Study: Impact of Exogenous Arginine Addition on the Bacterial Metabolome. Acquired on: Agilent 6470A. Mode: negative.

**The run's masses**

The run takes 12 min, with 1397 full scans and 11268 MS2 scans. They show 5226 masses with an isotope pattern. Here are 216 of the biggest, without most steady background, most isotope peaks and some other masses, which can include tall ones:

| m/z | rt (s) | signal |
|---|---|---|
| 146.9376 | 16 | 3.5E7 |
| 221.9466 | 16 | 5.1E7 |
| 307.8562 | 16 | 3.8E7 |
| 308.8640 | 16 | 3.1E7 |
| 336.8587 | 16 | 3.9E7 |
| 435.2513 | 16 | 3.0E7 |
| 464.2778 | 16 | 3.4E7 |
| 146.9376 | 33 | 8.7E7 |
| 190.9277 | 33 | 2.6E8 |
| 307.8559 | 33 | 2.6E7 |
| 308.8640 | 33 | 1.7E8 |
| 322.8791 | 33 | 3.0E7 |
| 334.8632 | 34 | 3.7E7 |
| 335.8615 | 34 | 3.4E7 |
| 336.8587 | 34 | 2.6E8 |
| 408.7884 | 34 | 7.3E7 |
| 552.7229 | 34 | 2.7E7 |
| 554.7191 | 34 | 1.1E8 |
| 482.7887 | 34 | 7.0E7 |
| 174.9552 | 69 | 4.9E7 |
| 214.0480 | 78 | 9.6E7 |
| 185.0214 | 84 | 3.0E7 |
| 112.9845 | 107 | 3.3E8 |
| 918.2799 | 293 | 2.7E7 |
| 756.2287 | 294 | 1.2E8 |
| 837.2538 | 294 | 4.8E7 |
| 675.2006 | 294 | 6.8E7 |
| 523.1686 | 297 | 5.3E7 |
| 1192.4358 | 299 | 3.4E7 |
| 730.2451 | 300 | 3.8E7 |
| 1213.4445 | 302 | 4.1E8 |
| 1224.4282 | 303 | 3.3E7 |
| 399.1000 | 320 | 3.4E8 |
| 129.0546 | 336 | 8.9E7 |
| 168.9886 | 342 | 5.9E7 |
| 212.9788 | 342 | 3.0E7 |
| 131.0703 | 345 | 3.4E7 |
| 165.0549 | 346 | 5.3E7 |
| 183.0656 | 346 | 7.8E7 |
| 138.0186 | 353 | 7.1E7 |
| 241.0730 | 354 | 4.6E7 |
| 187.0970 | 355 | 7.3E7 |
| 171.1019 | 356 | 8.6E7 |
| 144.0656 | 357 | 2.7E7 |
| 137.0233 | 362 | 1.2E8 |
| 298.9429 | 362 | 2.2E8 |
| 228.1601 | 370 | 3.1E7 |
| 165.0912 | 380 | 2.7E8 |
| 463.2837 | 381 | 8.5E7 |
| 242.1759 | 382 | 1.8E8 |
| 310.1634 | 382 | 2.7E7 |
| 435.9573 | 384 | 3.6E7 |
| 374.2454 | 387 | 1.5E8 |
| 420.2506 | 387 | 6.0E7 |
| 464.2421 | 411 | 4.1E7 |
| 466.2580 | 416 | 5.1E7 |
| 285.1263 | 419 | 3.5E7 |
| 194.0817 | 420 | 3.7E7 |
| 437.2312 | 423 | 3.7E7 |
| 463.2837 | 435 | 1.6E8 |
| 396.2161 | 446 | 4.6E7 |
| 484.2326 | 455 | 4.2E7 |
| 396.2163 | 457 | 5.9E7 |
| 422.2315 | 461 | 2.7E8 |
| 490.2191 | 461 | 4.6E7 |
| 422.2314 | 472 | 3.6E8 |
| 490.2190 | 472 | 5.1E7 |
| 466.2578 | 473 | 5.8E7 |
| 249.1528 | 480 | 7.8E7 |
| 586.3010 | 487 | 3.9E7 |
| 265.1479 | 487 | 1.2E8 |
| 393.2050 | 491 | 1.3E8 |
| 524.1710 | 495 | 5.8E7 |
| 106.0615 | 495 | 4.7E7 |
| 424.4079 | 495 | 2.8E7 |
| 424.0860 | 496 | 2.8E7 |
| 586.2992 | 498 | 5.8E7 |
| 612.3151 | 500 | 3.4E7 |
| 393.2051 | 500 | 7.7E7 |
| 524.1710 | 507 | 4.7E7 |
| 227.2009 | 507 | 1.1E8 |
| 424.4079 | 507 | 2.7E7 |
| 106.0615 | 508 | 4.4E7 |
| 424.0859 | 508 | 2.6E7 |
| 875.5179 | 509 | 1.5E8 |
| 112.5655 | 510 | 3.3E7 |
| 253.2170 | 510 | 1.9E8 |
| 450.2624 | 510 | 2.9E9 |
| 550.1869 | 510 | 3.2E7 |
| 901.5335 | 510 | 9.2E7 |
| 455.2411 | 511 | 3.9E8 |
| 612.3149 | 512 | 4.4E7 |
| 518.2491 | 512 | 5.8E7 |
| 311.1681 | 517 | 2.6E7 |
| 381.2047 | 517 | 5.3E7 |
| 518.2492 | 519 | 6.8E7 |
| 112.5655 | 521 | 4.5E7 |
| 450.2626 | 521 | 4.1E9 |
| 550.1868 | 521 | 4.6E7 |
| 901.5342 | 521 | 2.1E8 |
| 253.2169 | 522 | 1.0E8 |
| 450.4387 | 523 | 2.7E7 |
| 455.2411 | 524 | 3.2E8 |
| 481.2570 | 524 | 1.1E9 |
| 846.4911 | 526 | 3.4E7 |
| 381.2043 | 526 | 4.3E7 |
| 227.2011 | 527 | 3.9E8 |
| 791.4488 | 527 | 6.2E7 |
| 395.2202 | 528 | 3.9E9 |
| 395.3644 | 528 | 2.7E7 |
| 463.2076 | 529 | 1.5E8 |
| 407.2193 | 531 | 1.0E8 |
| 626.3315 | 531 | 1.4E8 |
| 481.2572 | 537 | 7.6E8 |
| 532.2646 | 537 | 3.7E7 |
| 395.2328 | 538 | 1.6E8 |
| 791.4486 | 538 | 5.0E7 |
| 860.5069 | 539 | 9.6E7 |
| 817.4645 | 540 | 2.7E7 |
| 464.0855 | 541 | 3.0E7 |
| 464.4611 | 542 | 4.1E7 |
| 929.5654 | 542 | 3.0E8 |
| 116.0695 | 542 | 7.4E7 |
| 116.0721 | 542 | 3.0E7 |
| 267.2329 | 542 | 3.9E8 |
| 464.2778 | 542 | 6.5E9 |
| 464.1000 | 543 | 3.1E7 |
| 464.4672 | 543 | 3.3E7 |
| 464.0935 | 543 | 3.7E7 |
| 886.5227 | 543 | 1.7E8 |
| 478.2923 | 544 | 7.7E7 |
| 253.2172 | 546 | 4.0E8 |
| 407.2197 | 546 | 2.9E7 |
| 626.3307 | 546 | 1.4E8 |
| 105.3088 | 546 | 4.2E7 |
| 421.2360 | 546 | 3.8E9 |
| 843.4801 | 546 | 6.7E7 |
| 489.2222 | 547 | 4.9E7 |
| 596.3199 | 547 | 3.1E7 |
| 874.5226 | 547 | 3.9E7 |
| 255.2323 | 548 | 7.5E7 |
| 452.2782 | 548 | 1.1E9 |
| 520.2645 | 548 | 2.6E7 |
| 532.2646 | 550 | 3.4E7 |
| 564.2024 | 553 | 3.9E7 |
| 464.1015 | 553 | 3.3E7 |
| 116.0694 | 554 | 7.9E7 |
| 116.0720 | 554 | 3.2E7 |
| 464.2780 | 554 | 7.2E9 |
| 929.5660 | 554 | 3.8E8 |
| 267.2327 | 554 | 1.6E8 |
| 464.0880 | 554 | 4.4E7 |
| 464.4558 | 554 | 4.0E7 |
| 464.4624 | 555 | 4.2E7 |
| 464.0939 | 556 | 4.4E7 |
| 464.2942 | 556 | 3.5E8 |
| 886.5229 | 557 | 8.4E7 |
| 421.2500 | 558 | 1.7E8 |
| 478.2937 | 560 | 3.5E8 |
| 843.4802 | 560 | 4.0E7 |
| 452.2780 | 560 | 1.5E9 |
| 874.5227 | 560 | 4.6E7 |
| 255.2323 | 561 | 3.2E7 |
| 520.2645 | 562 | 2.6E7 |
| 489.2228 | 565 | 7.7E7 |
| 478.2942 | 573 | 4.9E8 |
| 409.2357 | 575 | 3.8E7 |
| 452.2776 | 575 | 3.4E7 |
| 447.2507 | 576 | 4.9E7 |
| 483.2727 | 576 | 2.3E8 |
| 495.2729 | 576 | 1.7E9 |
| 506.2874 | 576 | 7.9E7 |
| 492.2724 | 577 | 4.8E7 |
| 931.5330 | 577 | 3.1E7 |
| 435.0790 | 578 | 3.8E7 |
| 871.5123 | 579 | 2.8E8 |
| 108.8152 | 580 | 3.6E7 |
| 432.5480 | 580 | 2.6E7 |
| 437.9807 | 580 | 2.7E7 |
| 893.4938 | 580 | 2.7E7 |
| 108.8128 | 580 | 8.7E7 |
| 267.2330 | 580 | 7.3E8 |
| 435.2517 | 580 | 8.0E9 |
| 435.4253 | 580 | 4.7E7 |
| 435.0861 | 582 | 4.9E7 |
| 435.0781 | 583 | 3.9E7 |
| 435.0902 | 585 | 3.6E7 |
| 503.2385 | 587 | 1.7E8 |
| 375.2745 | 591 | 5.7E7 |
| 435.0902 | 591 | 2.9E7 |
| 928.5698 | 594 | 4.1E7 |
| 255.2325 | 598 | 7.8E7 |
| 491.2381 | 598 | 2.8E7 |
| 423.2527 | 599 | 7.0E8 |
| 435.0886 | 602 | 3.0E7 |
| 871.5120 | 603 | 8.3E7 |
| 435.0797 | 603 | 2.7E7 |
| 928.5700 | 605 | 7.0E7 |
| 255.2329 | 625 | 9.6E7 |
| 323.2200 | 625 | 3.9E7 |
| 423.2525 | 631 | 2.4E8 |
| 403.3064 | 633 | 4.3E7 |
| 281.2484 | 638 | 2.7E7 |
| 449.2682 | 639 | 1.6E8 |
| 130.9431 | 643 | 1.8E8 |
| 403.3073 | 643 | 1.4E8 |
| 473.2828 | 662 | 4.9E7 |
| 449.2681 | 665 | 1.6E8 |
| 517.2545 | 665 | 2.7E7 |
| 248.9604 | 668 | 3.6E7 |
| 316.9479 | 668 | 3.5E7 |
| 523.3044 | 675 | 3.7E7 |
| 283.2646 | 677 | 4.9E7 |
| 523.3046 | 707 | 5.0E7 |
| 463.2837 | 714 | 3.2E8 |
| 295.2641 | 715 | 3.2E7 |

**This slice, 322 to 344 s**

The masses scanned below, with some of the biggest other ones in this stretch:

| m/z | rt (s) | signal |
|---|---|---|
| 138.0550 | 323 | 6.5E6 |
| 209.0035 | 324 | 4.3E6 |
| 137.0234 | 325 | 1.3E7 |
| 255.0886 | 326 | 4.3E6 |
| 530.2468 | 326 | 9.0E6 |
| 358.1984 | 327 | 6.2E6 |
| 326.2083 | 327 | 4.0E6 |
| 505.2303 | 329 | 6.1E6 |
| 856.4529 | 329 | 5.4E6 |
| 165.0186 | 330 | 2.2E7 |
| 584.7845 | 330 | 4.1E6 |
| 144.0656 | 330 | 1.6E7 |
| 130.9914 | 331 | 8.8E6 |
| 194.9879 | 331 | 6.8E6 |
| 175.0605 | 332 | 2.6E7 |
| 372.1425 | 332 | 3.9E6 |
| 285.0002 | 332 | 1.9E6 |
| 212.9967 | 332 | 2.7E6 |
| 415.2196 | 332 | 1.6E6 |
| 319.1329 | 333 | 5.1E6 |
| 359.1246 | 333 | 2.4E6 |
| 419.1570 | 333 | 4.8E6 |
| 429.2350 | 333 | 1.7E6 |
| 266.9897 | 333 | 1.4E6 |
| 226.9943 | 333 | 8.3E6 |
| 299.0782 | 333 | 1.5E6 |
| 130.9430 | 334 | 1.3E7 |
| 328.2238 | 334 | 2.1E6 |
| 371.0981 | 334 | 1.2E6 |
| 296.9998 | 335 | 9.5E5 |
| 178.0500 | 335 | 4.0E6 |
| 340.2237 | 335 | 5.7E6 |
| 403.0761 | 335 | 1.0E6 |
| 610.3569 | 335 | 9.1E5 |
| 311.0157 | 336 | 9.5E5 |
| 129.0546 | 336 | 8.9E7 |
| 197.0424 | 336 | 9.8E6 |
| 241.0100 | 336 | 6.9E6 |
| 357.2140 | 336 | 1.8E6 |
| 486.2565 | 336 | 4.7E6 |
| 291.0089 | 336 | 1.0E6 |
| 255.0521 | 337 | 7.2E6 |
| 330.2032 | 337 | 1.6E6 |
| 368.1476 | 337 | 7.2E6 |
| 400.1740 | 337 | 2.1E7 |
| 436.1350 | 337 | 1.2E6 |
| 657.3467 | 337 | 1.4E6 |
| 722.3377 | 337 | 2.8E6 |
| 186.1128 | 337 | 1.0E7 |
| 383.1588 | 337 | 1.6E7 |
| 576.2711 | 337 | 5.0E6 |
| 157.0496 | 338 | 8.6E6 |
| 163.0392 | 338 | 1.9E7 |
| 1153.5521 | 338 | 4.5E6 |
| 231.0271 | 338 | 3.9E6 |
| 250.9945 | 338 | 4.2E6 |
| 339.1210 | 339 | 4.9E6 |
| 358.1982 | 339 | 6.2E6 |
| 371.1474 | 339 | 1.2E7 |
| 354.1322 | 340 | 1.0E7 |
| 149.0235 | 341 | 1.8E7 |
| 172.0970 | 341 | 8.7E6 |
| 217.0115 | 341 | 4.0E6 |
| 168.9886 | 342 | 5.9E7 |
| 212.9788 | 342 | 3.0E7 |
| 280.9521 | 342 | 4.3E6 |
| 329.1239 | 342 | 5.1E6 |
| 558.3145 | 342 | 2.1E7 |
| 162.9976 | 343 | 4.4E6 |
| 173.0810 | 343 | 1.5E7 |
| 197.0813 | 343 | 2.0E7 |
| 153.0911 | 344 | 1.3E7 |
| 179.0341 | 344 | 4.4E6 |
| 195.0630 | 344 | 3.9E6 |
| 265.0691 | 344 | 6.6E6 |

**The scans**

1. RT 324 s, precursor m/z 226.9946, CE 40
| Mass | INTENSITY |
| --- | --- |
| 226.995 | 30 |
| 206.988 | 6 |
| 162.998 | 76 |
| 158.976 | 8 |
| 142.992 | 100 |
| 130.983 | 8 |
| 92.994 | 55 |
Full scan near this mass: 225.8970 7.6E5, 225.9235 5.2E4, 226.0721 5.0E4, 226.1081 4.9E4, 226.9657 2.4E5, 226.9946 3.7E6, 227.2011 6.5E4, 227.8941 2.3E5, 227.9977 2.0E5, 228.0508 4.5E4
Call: Composition C5H2F7O2-; not identified further.
Peak formulas, by exact mass:
  92.994: C3F3-
  142.992: C4F5-
  162.998: C4HF6-
  206.988: C5HF6O2-
  226.995: C5H2F7O2- precursor

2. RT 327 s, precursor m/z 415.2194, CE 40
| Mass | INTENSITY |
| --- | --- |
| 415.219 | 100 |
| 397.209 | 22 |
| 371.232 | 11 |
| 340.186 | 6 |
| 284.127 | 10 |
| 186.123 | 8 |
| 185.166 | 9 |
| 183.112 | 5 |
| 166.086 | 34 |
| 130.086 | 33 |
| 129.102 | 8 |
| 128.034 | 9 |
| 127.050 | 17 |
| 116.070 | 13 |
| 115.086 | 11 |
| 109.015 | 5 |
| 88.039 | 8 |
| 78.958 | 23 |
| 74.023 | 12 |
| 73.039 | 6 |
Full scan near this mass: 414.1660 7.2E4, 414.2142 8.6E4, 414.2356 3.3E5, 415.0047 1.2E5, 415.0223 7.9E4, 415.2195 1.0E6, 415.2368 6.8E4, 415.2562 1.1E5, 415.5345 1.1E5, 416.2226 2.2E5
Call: Composition C18H31N4O7-; not identified further. Likely class: Polypeptides. A better scan would help confirm this.
Peak formulas, by exact mass:
  74.023: C2H4NO2-
  127.050: C5H7N2O2-
  128.034: C5H6NO3-
  129.102: C6H13N2O-
  130.086: C6H12NO2-
  166.086: C9H12NO2-
  183.112: C9H15N2O2-
  185.166: C10H21N2O-
  186.123: C8H16N3O2-
  340.186: C16H26N3O5-
  397.209: C18H29N4O6-
  415.219: C18H31N4O7- precursor

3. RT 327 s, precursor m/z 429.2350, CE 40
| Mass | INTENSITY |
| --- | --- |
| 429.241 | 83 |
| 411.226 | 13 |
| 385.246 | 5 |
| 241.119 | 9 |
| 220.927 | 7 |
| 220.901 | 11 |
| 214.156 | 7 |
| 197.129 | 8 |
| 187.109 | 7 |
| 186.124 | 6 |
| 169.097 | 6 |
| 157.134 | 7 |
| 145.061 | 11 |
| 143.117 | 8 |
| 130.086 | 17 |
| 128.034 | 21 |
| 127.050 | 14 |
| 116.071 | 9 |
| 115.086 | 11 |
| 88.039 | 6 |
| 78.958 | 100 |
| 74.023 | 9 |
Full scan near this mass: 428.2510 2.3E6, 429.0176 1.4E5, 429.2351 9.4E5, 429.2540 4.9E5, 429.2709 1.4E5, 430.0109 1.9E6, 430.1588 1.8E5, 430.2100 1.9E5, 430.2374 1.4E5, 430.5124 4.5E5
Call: No formula scored well. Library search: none.

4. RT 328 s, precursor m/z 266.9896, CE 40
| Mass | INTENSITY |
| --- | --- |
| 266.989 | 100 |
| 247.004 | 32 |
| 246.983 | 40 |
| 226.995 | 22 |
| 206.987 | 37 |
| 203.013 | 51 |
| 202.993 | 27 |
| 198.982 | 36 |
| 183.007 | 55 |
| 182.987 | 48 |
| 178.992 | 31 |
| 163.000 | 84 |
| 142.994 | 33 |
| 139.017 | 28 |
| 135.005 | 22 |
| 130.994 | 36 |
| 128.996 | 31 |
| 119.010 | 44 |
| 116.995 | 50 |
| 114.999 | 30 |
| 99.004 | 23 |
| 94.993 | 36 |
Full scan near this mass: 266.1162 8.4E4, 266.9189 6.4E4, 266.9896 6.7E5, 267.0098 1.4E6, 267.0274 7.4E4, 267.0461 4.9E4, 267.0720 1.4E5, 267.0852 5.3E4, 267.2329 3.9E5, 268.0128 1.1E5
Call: Best ion formula, uncertain: C7H2F7O3-. This ion alone may not settle the call. The spectrum may be mixed.
Peak formulas, by exact mass:
  99.004: C5HF2-
  114.999: C5HF2O-
  116.995: C5F3-
  119.010: C5H2F3-
  130.994: C5HF2O2-
  135.005: C5H2F3O-
  206.987: C5HF6O2-
  246.983: C7HF6O3-
  266.989: C7H2F7O3- precursor

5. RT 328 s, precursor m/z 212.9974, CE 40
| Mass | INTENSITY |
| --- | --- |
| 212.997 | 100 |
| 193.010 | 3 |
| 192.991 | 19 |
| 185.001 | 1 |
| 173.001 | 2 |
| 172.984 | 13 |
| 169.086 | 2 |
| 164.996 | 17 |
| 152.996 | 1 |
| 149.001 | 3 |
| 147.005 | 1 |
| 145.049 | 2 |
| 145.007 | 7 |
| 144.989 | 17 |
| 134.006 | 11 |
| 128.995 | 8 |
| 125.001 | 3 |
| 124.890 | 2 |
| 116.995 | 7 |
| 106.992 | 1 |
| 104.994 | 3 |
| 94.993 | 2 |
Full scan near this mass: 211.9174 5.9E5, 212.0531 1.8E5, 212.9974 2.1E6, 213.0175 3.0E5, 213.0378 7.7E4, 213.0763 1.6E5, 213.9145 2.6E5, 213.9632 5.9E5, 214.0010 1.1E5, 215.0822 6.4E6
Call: Likely formula C7H3F5O2 ([M-H]-, ion C7H2F5O2-).
Peak formulas, by exact mass:
  104.994: C4F3-
  116.995: C5F3-
  125.001: C4HF4-
  147.005: C6H2F3O-
  149.001: C6HF4-
  152.996: C5HF4O-
  164.996: C6HF4O-
  185.001: C6H2F5O-
  192.991: C7HF4O2-
  212.997: C7H2F5O2- precursor

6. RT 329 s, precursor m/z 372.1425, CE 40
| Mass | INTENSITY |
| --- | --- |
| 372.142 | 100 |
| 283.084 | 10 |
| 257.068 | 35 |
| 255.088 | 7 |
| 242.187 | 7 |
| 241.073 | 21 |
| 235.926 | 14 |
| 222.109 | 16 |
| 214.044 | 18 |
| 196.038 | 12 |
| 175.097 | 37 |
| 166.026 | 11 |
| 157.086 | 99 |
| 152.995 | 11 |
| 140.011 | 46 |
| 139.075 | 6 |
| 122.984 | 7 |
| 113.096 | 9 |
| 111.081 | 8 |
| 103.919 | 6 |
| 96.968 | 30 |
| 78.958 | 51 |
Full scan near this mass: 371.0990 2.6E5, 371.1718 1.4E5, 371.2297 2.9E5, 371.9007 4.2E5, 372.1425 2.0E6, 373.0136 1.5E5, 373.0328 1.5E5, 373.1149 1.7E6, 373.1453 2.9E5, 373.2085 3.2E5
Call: Best ion formula, uncertain: C13H27NO9P-. This ion alone may not settle the call.
Peak formulas, by exact mass:
  78.958: O3P-
  96.968: H2O4P-
  111.081: C7H11O-
  113.096: C7H13O-
  122.984: C2H4O4P-
  139.075: C8H11O2-
  140.011: C2H7NO4P-
  152.995: C3H6O5P-
  157.086: C8H13O3-
  166.026: C4H9NO4P-
  175.097: C8H15O4-
  196.038: C5H11NO5P-
  255.088: C12H15O6-
  372.142: C13H27NO9P- precursor

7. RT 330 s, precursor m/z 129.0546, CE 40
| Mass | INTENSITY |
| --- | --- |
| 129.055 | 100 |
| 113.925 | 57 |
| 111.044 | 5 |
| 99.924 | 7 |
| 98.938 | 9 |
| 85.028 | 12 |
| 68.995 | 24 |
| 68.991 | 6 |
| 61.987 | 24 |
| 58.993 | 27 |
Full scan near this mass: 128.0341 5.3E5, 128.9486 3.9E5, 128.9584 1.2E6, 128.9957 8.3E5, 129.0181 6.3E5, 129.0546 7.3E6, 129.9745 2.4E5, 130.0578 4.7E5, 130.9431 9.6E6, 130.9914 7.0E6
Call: Best ion formula, uncertain: C6H9O3-. This ion alone may not settle the call.

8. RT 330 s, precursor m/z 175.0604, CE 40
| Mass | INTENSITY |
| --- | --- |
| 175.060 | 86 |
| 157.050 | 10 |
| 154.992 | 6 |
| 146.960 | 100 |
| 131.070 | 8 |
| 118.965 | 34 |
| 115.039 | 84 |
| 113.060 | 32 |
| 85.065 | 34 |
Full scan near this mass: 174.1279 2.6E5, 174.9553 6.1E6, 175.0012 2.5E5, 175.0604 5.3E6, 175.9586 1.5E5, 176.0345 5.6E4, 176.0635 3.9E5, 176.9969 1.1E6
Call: Composition C7H11O5-; not identified further. The spectrum may be mixed.
Peak formulas, by exact mass:
  85.065: C5H9O-
  113.060: C6H9O2-
  115.039: C5H7O3-
  131.070: C6H11O3-
  157.050: C7H9O4-
  175.060: C7H11O5- precursor

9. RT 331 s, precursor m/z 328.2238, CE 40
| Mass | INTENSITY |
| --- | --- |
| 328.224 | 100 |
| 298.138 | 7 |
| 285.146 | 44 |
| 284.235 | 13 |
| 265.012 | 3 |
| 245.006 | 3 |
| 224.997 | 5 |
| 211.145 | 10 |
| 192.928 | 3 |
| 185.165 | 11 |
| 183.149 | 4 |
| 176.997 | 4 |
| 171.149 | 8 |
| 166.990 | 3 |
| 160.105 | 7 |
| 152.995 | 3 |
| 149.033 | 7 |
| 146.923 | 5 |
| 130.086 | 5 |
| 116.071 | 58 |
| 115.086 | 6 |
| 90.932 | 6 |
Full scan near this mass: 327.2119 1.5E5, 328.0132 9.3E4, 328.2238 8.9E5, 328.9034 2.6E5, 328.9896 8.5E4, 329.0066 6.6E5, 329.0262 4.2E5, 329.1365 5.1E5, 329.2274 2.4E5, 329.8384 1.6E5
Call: Best ion formula, uncertain: C16H30N3O4-. This spectrum alone may not be enough to confirm it.
Peak formulas, by exact mass:
  116.071: C5H10NO2-
  130.086: C6H12NO2-
  171.149: C9H19N2O-
  183.149: C10H19N2O-
  185.165: C10H21N2O-
  211.145: C11H19N2O2-
  284.235: C15H30N3O2-
  328.224: C16H30N3O4- precursor

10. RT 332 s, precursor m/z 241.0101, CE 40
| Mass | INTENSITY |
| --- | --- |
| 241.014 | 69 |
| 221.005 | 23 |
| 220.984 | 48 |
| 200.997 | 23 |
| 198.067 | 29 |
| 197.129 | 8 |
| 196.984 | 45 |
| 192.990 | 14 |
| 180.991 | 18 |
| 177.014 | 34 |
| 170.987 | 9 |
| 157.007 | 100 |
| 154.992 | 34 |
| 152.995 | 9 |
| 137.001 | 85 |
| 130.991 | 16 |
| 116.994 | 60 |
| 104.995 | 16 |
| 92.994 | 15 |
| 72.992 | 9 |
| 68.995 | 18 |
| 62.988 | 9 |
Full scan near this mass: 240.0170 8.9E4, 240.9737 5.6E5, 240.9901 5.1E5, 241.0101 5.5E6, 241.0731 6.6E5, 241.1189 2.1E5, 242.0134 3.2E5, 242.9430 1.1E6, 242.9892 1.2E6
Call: No formula scored well. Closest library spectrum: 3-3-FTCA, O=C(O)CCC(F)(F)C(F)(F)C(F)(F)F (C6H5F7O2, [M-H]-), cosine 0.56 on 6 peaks; too weak to name it.

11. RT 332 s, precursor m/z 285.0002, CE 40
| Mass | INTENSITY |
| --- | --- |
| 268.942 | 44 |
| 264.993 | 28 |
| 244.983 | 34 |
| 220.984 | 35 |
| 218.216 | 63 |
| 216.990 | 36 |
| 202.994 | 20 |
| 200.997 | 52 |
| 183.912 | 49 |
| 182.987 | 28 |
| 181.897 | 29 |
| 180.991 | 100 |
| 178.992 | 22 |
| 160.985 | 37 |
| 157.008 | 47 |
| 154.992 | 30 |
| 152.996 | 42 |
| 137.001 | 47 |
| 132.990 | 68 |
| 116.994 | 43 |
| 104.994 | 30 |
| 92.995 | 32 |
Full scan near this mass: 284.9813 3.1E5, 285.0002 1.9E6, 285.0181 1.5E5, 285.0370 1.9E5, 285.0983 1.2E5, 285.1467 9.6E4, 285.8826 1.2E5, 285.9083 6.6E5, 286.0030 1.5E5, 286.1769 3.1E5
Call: Neutral losses: HF to 264.993, CH2O2 + H2O to 220.984. No formula scored well. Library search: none.

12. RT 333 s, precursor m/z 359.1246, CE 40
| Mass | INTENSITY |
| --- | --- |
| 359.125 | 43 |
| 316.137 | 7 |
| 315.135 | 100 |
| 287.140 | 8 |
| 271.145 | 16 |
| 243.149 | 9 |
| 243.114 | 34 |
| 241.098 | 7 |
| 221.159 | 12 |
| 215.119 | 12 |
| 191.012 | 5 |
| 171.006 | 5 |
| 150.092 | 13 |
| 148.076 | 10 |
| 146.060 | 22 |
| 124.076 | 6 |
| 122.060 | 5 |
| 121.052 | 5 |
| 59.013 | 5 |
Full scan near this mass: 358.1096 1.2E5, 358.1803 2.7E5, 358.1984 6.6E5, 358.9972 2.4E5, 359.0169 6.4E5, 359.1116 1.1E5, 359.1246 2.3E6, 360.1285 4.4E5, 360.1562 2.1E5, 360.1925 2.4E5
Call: Likely formula C18H20N2O6 ([M-H]-, ion C18H19N2O6-). Likely class: Tetrapyrroles and derivatives.
Peak formulas, by exact mass:
  59.013: C2H3O2-
  122.060: C7H8NO-
  124.076: C7H10NO-
  146.060: C9H8NO-
  148.076: C9H10NO-
  150.092: C9H12NO-
  215.119: C13H15N2O-
  241.098: C14H13N2O2-
  243.114: C14H15N2O2-
  243.149: C15H19N2O-
  271.145: C16H19N2O2-
  287.140: C16H19N2O3-
  315.135: C17H19N2O4-
  359.125: C18H19N2O6- precursor
Ranked candidates for C18H20N2O6 [M-H]-:
  CC1=C(CCC(=O)O)C(=Cc2[nH]c(C=O)c(C)c2CCC(=O)O)NC1=O (in silico), p=0.12
  none of these, p=0.88

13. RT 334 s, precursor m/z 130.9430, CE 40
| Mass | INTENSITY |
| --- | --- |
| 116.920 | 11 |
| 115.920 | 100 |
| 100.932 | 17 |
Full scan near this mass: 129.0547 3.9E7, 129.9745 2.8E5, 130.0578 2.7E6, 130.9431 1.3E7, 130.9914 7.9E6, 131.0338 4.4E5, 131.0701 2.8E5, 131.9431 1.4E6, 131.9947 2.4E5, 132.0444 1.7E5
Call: Likely inorganic or metal-containing ion.

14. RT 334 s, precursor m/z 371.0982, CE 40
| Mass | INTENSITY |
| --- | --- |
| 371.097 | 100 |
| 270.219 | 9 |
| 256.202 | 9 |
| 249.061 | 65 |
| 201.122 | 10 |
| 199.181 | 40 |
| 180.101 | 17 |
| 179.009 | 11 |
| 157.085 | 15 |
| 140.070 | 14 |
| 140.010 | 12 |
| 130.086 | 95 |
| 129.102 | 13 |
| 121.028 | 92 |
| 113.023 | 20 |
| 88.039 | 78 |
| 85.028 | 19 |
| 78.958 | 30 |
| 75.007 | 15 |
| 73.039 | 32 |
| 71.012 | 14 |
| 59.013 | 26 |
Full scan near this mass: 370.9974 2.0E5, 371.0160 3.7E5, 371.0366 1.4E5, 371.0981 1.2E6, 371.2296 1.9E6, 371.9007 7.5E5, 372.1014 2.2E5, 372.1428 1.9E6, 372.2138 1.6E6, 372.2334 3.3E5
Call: Composition C16H19O10-; not identified further. The spectrum may be mixed.

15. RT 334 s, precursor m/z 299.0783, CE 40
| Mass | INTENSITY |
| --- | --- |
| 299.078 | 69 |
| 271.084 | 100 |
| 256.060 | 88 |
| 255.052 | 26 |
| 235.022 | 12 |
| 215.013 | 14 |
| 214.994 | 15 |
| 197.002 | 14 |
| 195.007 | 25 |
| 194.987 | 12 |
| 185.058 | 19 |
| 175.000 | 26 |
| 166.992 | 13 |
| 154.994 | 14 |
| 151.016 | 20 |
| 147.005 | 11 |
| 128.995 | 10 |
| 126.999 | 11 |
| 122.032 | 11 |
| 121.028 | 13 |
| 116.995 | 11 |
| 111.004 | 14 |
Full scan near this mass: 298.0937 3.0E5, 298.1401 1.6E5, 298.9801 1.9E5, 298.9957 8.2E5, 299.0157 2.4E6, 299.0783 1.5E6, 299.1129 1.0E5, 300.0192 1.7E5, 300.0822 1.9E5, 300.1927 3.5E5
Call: Likely formula C14H12N4O4 ([M-H]-, ion C14H11N4O4-). The spectrum may be mixed.

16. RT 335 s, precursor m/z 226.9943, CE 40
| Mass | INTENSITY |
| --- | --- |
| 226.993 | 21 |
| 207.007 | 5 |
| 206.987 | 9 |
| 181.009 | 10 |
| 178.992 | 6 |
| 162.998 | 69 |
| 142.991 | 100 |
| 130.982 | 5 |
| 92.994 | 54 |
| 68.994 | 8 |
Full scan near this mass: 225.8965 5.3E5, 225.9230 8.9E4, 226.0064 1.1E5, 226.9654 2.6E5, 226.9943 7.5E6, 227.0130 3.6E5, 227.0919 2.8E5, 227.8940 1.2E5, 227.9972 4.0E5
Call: Composition C5H2F7O2-; not identified further.
Peak formulas, by exact mass:
  68.994: CF3-
  92.994: C3F3-
  142.991: C4F5-
  162.998: C4HF6-
  178.992: C4HF6O-
  206.987: C5HF6O2-
  226.993: C5H2F7O2- precursor

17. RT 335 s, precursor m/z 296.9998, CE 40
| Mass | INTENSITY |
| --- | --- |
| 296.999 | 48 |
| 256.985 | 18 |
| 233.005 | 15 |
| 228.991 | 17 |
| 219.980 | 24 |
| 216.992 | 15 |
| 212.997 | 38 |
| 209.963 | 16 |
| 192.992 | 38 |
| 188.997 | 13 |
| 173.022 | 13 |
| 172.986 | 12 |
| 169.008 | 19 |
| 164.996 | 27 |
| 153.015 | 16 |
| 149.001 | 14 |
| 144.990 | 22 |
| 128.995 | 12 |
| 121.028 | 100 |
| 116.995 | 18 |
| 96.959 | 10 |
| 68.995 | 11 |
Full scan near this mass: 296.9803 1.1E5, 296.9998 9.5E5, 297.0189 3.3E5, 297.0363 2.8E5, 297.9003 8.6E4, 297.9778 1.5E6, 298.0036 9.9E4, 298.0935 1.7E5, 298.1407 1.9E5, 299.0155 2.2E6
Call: Best ion formula, uncertain: C8H4F7O4-. This ion alone may not settle the call.
Peak formulas, by exact mass:
  68.995: CF3-
  116.995: C5F3-
  172.986: C4HF4O3-
  188.997: C5H2F5O2-
  228.991: C7H2F5O3-
  296.999: C8H4F7O4- precursor

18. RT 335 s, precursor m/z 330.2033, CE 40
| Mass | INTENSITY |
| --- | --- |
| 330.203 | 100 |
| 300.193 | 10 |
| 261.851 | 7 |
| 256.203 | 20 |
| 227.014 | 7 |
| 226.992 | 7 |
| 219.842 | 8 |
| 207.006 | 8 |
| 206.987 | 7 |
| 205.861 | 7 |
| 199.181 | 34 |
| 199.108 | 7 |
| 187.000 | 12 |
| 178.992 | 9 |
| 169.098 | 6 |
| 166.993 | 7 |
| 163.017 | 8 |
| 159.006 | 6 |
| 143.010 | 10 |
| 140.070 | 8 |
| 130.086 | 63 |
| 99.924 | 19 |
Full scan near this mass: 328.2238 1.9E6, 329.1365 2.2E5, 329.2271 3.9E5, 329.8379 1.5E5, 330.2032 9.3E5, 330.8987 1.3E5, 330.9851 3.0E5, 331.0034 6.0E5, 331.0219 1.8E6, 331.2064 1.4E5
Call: Best ion formula, uncertain: C15H28N3O5-.
Peak formulas, by exact mass:
  130.086: C6H12NO2-
  140.070: C7H10NO2-
  143.010: C4H3N2O4-
  169.098: C8H13N2O2-
  199.108: C9H15N2O3-
  199.181: C11H23N2O-
  256.203: C13H26N3O2-
  300.193: C14H26N3O4-
  330.203: C15H28N3O5- precursor
Ranked candidates for C15H29N3O5 [M-H]-:
  Ser-Leu-Leu, CC(C)CC(NC(=O)C(CC(C)C)NC(=O)C(N)CO)C(=O)O, p=0.15
  Ser-Ile-Ile, CCC(C)C(NC(=O)C(NC(=O)C(N)CO)C(C)CC)C(=O)O, p=0.09
  Ser-Ile-Leu, CCC(C)C(NC(=O)C(N)CO)C(=O)NC(CC(C)C)C(=O)O, p=0.09
  Ser-Leu-Ile, CCC(C)C(NC(=O)C(CC(C)C)NC(=O)C(N)CO)C(=O)O, p=0.07
  Ile-Ser-Ile, CCC(C)C(N)C(=O)NC(CO)C(=O)NC(C(=O)O)C(C)CC, p=0.04
  none of these, p=0.56

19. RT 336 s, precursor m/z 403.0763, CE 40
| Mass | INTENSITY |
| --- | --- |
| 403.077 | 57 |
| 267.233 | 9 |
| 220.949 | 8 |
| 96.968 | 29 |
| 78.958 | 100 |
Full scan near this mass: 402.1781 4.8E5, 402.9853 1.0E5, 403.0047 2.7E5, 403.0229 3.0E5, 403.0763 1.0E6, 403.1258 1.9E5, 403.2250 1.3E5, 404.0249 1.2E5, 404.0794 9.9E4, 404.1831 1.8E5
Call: Best ion formula, uncertain: C12H16N6O8P-. The spectrum may be mixed.
Peak formulas, by exact mass:
  78.958: O3P-
  96.968: H2O4P-
  403.077: C12H16N6O8P- precursor
Ranked candidates for C12H17N6O8P [M-H]-:
  glycyl-AMP, NCC(=O)OP(=O)(O)OCC1OC(n2cnc3c(N)ncnc32)C(O)C1O, p=0.39
  none of these, p=0.61

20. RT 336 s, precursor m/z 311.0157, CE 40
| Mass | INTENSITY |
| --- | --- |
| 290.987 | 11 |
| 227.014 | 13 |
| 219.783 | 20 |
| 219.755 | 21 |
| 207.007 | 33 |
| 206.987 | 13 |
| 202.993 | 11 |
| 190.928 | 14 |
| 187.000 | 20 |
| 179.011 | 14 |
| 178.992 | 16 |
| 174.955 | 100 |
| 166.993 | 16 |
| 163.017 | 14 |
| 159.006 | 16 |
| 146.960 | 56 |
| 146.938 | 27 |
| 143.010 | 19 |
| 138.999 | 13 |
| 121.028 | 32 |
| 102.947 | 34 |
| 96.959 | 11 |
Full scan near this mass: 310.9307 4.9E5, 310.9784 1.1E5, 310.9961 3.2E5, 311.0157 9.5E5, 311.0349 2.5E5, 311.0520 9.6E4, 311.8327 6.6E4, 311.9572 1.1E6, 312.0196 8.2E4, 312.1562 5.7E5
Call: Best ion formula, uncertain: C9H6F7O4-. This ion alone may not settle the call. Some main peaks are unassigned, so the spectrum may be mixed. The spectrum may be mixed.

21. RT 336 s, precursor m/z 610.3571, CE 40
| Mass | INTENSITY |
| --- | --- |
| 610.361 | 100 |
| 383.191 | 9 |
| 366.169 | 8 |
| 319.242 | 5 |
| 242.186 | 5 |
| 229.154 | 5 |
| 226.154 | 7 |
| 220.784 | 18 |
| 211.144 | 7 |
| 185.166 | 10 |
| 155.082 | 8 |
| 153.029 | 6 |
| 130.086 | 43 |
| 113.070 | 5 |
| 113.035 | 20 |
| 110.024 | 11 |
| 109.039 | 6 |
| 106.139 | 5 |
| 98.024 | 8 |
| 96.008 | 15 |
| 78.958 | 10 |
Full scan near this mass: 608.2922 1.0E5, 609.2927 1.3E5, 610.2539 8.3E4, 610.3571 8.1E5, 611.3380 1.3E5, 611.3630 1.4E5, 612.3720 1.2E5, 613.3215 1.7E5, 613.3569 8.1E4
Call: No formula scored well. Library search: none.

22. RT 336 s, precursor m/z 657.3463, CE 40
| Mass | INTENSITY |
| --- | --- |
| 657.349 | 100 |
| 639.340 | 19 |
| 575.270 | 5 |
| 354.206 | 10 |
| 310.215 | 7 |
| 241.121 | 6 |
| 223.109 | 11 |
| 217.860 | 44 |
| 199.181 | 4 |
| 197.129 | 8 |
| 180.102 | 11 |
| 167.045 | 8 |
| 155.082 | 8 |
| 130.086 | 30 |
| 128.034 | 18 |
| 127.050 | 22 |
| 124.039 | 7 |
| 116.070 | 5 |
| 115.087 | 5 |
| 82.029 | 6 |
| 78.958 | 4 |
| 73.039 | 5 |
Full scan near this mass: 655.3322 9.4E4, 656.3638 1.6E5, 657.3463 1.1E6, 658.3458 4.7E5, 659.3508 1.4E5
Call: No formula scored well. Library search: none.

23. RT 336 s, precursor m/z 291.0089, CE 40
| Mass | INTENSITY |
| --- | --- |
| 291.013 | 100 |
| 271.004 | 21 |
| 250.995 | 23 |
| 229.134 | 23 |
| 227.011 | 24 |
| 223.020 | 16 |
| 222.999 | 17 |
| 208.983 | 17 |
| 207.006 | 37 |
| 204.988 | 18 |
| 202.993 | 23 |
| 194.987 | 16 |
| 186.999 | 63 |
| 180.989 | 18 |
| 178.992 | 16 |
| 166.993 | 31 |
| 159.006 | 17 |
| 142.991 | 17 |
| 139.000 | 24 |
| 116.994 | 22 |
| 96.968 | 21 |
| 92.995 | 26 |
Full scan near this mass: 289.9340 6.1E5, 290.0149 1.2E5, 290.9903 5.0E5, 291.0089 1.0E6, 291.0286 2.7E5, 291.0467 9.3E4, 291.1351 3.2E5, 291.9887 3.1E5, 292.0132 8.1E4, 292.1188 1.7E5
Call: Neutral losses: HF to 271.004. No formula scored well. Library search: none. The spectrum may be mixed.

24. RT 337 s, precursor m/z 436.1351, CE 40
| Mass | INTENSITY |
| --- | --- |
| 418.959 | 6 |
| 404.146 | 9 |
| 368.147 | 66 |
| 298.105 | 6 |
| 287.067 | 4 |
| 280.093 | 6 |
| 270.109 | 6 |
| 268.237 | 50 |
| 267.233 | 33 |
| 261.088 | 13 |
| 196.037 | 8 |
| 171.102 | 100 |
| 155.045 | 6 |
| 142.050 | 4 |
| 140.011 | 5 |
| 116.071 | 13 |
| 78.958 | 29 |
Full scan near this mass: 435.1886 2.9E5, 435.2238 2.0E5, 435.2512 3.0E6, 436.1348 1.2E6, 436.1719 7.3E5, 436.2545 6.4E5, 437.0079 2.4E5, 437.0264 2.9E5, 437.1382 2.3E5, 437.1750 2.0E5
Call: Tentatively CCCCCCCC(=O)OC(COC=O)COP(=O)(O)OCCN or a related isomer (C14H28NO8P, [M-H+HCOONa]-). This ion alone may not settle the call. The spectrum may be mixed.
Peak formulas, by exact mass:
  78.958: O3P-
  116.071: C5H10NO2-
  142.050: C6H8NO3-
  171.102: C9H15O3-
  261.088: C11H18O5P-
  368.147: C14H27NO8P-

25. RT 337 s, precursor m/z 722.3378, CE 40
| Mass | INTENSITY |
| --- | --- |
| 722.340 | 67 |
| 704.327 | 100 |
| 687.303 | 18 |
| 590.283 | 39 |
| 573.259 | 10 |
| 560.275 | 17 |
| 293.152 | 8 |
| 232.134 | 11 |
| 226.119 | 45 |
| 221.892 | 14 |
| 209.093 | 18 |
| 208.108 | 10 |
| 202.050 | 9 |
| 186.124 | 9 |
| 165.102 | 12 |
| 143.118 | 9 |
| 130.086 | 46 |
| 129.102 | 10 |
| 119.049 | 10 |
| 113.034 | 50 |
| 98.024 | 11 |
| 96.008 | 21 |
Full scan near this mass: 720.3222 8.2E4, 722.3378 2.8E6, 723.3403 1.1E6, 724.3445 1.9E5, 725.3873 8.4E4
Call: Neutral losses: H2O to 704.327. No formula scored well. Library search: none.

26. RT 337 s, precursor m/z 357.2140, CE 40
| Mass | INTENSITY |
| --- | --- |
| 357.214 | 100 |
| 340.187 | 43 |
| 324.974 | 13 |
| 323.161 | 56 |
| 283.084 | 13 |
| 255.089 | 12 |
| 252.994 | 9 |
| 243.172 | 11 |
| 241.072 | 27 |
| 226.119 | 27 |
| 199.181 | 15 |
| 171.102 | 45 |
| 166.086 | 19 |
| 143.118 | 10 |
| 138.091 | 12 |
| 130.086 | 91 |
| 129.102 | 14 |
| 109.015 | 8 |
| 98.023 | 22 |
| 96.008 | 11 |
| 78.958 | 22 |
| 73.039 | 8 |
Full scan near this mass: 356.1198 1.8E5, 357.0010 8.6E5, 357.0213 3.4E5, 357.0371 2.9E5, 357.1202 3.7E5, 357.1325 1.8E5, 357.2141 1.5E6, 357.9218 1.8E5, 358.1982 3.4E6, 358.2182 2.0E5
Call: Likely formula C16H30N4O5 ([M-H]-, ion C16H29N4O5-).
Peak formulas, by exact mass:
  73.039: C2H5N2O-
  96.008: C4H2NO2-
  98.023: C4H4NO2-
  129.102: C6H13N2O-
  130.086: C6H12NO2-
  138.091: C8H12NO-
  143.118: C7H15N2O-
  166.086: C9H12NO2-
  171.102: C9H15O3-
  199.181: C11H23N2O-
  226.119: C10H16N3O3-
  243.172: C12H23N2O3-
  340.187: C16H26N3O5-
  357.214: C16H29N4O5- precursor

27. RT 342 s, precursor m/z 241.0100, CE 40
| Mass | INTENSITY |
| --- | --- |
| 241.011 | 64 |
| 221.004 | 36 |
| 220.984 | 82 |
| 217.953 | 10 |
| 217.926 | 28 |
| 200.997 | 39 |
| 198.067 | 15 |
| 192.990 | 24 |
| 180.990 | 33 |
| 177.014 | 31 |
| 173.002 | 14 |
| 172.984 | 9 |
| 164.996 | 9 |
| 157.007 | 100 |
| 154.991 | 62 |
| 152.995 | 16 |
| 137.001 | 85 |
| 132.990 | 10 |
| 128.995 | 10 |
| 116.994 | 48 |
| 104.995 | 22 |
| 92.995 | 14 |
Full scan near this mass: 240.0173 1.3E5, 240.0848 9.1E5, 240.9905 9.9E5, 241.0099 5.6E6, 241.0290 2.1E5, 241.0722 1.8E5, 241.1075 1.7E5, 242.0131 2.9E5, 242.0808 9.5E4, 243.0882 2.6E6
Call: Composition C6H4F7O2-; not identified further.
Peak formulas, by exact mass:
  92.995: C3F3-
  104.995: C4F3-
  116.994: C5F3-
  137.001: C5HF4-
  152.995: C5HF4O-
  154.991: C5F5-
  157.007: C5H2F5-
  172.984: C2F7O-
  173.002: C5H2F5O-
  177.014: C5H3F6-
  192.990: C5F7-
  221.004: C6H3F6O2-
  241.011: C6H4F7O2- precursor

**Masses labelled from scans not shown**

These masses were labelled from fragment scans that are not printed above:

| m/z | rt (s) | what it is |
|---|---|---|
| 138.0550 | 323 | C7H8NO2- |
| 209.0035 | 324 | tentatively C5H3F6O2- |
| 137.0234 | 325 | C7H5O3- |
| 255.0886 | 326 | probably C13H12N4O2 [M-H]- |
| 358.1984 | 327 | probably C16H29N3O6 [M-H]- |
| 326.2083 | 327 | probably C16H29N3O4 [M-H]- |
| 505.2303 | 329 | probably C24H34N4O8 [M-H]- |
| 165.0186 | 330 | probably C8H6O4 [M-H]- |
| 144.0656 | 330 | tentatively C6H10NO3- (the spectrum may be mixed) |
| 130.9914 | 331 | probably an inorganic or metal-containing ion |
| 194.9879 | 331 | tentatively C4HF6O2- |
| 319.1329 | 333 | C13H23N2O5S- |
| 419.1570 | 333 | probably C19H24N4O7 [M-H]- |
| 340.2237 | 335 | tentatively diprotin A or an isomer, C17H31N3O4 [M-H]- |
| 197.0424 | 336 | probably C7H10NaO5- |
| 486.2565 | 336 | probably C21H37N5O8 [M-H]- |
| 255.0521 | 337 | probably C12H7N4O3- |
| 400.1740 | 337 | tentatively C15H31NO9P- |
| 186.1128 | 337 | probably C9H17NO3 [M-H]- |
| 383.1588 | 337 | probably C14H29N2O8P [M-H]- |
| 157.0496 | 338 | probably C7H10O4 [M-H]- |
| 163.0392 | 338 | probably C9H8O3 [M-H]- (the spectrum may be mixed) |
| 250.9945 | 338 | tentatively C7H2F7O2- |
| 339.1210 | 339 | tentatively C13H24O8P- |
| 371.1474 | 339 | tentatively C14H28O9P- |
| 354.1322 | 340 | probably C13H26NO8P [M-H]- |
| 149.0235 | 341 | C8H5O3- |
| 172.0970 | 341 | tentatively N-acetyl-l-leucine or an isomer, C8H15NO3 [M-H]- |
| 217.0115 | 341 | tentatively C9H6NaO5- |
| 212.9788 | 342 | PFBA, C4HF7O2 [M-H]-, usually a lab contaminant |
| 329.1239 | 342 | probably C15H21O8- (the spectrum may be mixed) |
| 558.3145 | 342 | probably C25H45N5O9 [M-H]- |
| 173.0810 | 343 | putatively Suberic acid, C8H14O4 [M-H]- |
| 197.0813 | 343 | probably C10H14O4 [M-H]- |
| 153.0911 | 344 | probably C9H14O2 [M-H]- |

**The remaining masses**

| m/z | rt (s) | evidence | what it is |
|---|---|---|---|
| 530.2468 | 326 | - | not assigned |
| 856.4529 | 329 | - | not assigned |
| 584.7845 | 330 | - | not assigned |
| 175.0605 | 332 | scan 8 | C7H11O5- (the spectrum may be mixed) |
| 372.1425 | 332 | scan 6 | tentatively C13H27NO9P- |
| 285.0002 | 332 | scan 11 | not assigned |
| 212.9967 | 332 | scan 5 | probably C7H3F5O2 [M-H]- |
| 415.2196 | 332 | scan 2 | probably C18H31N4O7- |
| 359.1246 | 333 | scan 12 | probably C18H20N2O6 [M-H]- |
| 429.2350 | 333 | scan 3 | not assigned |
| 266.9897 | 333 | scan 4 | tentatively C7H2F7O3- (the spectrum may be mixed) |
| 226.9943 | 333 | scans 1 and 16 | C5H2F7O2- |
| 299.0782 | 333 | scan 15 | probably C14H12N4O4 [M-H]- (the spectrum may be mixed) |
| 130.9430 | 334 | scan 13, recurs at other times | probably an inorganic or metal-containing ion (perhaps background, or a peak's tail) |
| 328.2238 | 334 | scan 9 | tentatively C16H30N3O4- |
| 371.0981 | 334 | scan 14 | probably C16H19O10- (the spectrum may be mixed) |
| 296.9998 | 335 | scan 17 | tentatively C8H4F7O4- |
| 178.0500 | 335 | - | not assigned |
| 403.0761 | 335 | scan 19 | tentatively C12H16N6O8P- (the spectrum may be mixed) |
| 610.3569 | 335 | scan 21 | not assigned |
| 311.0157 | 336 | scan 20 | tentatively C9H6F7O4- (the spectrum may be mixed) |
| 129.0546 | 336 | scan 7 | tentatively C6H9O3- |
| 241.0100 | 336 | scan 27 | C6H4F7O2- |
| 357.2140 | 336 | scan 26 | probably C16H30N4O5 [M-H]- |
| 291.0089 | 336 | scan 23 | not assigned |
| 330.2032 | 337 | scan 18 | tentatively C15H28N3O5- |
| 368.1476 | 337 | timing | probably [M-H]- of the molecule that gives 436.1350 (tentatively CCCCCCCC(=O)OC(COC=O)COP(=O)(O)OCCN or an isomer) |
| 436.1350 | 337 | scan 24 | tentatively CCCCCCCC(=O)OC(COC=O)COP(=O)(O)OCCN or an isomer, C14H28NO8P [M-H+HCOONa]- (the spectrum may be mixed) |
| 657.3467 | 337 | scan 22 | not assigned |
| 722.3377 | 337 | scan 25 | not assigned |
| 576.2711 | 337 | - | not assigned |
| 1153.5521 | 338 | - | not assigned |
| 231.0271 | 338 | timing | probably [M-H+HCOONa]- of the molecule that gives 163.0392 (C9H8O3) |
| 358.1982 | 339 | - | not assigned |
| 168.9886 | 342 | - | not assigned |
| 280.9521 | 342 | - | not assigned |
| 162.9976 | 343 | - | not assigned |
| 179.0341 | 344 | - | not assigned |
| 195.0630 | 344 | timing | probably [M+Na-2H]- of the molecule that gives 173.0810 (putatively Suberic acid) |
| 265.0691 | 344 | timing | probably [M-H+HCOONa]- of the molecule that gives 197.0813 (C10H14O4) |

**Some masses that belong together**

- At 337 s, 2 masses probably come from one molecule, tentatively CCCCCCCC(=O)OC(COC=O)COP(=O)(O)OCCN or an isomer (C14H28NO8P): 436.1350 [M-H+HCOONa]- and 368.1476 [M-H]-.
- At 338 s, 2 masses probably come from one molecule, C9H8O3: 163.0392 [M-H]- and 231.0271 [M-H+HCOONa]-.
- At 343 s, 2 masses probably come from one molecule, putatively Suberic acid (C8H14O4): 173.0810 [M-H]- and 195.0630 [M+Na-2H]-.
- At 343 s, 2 masses probably come from one molecule, C10H14O4: 197.0813 [M-H]- and 265.0691 [M-H+HCOONa]-.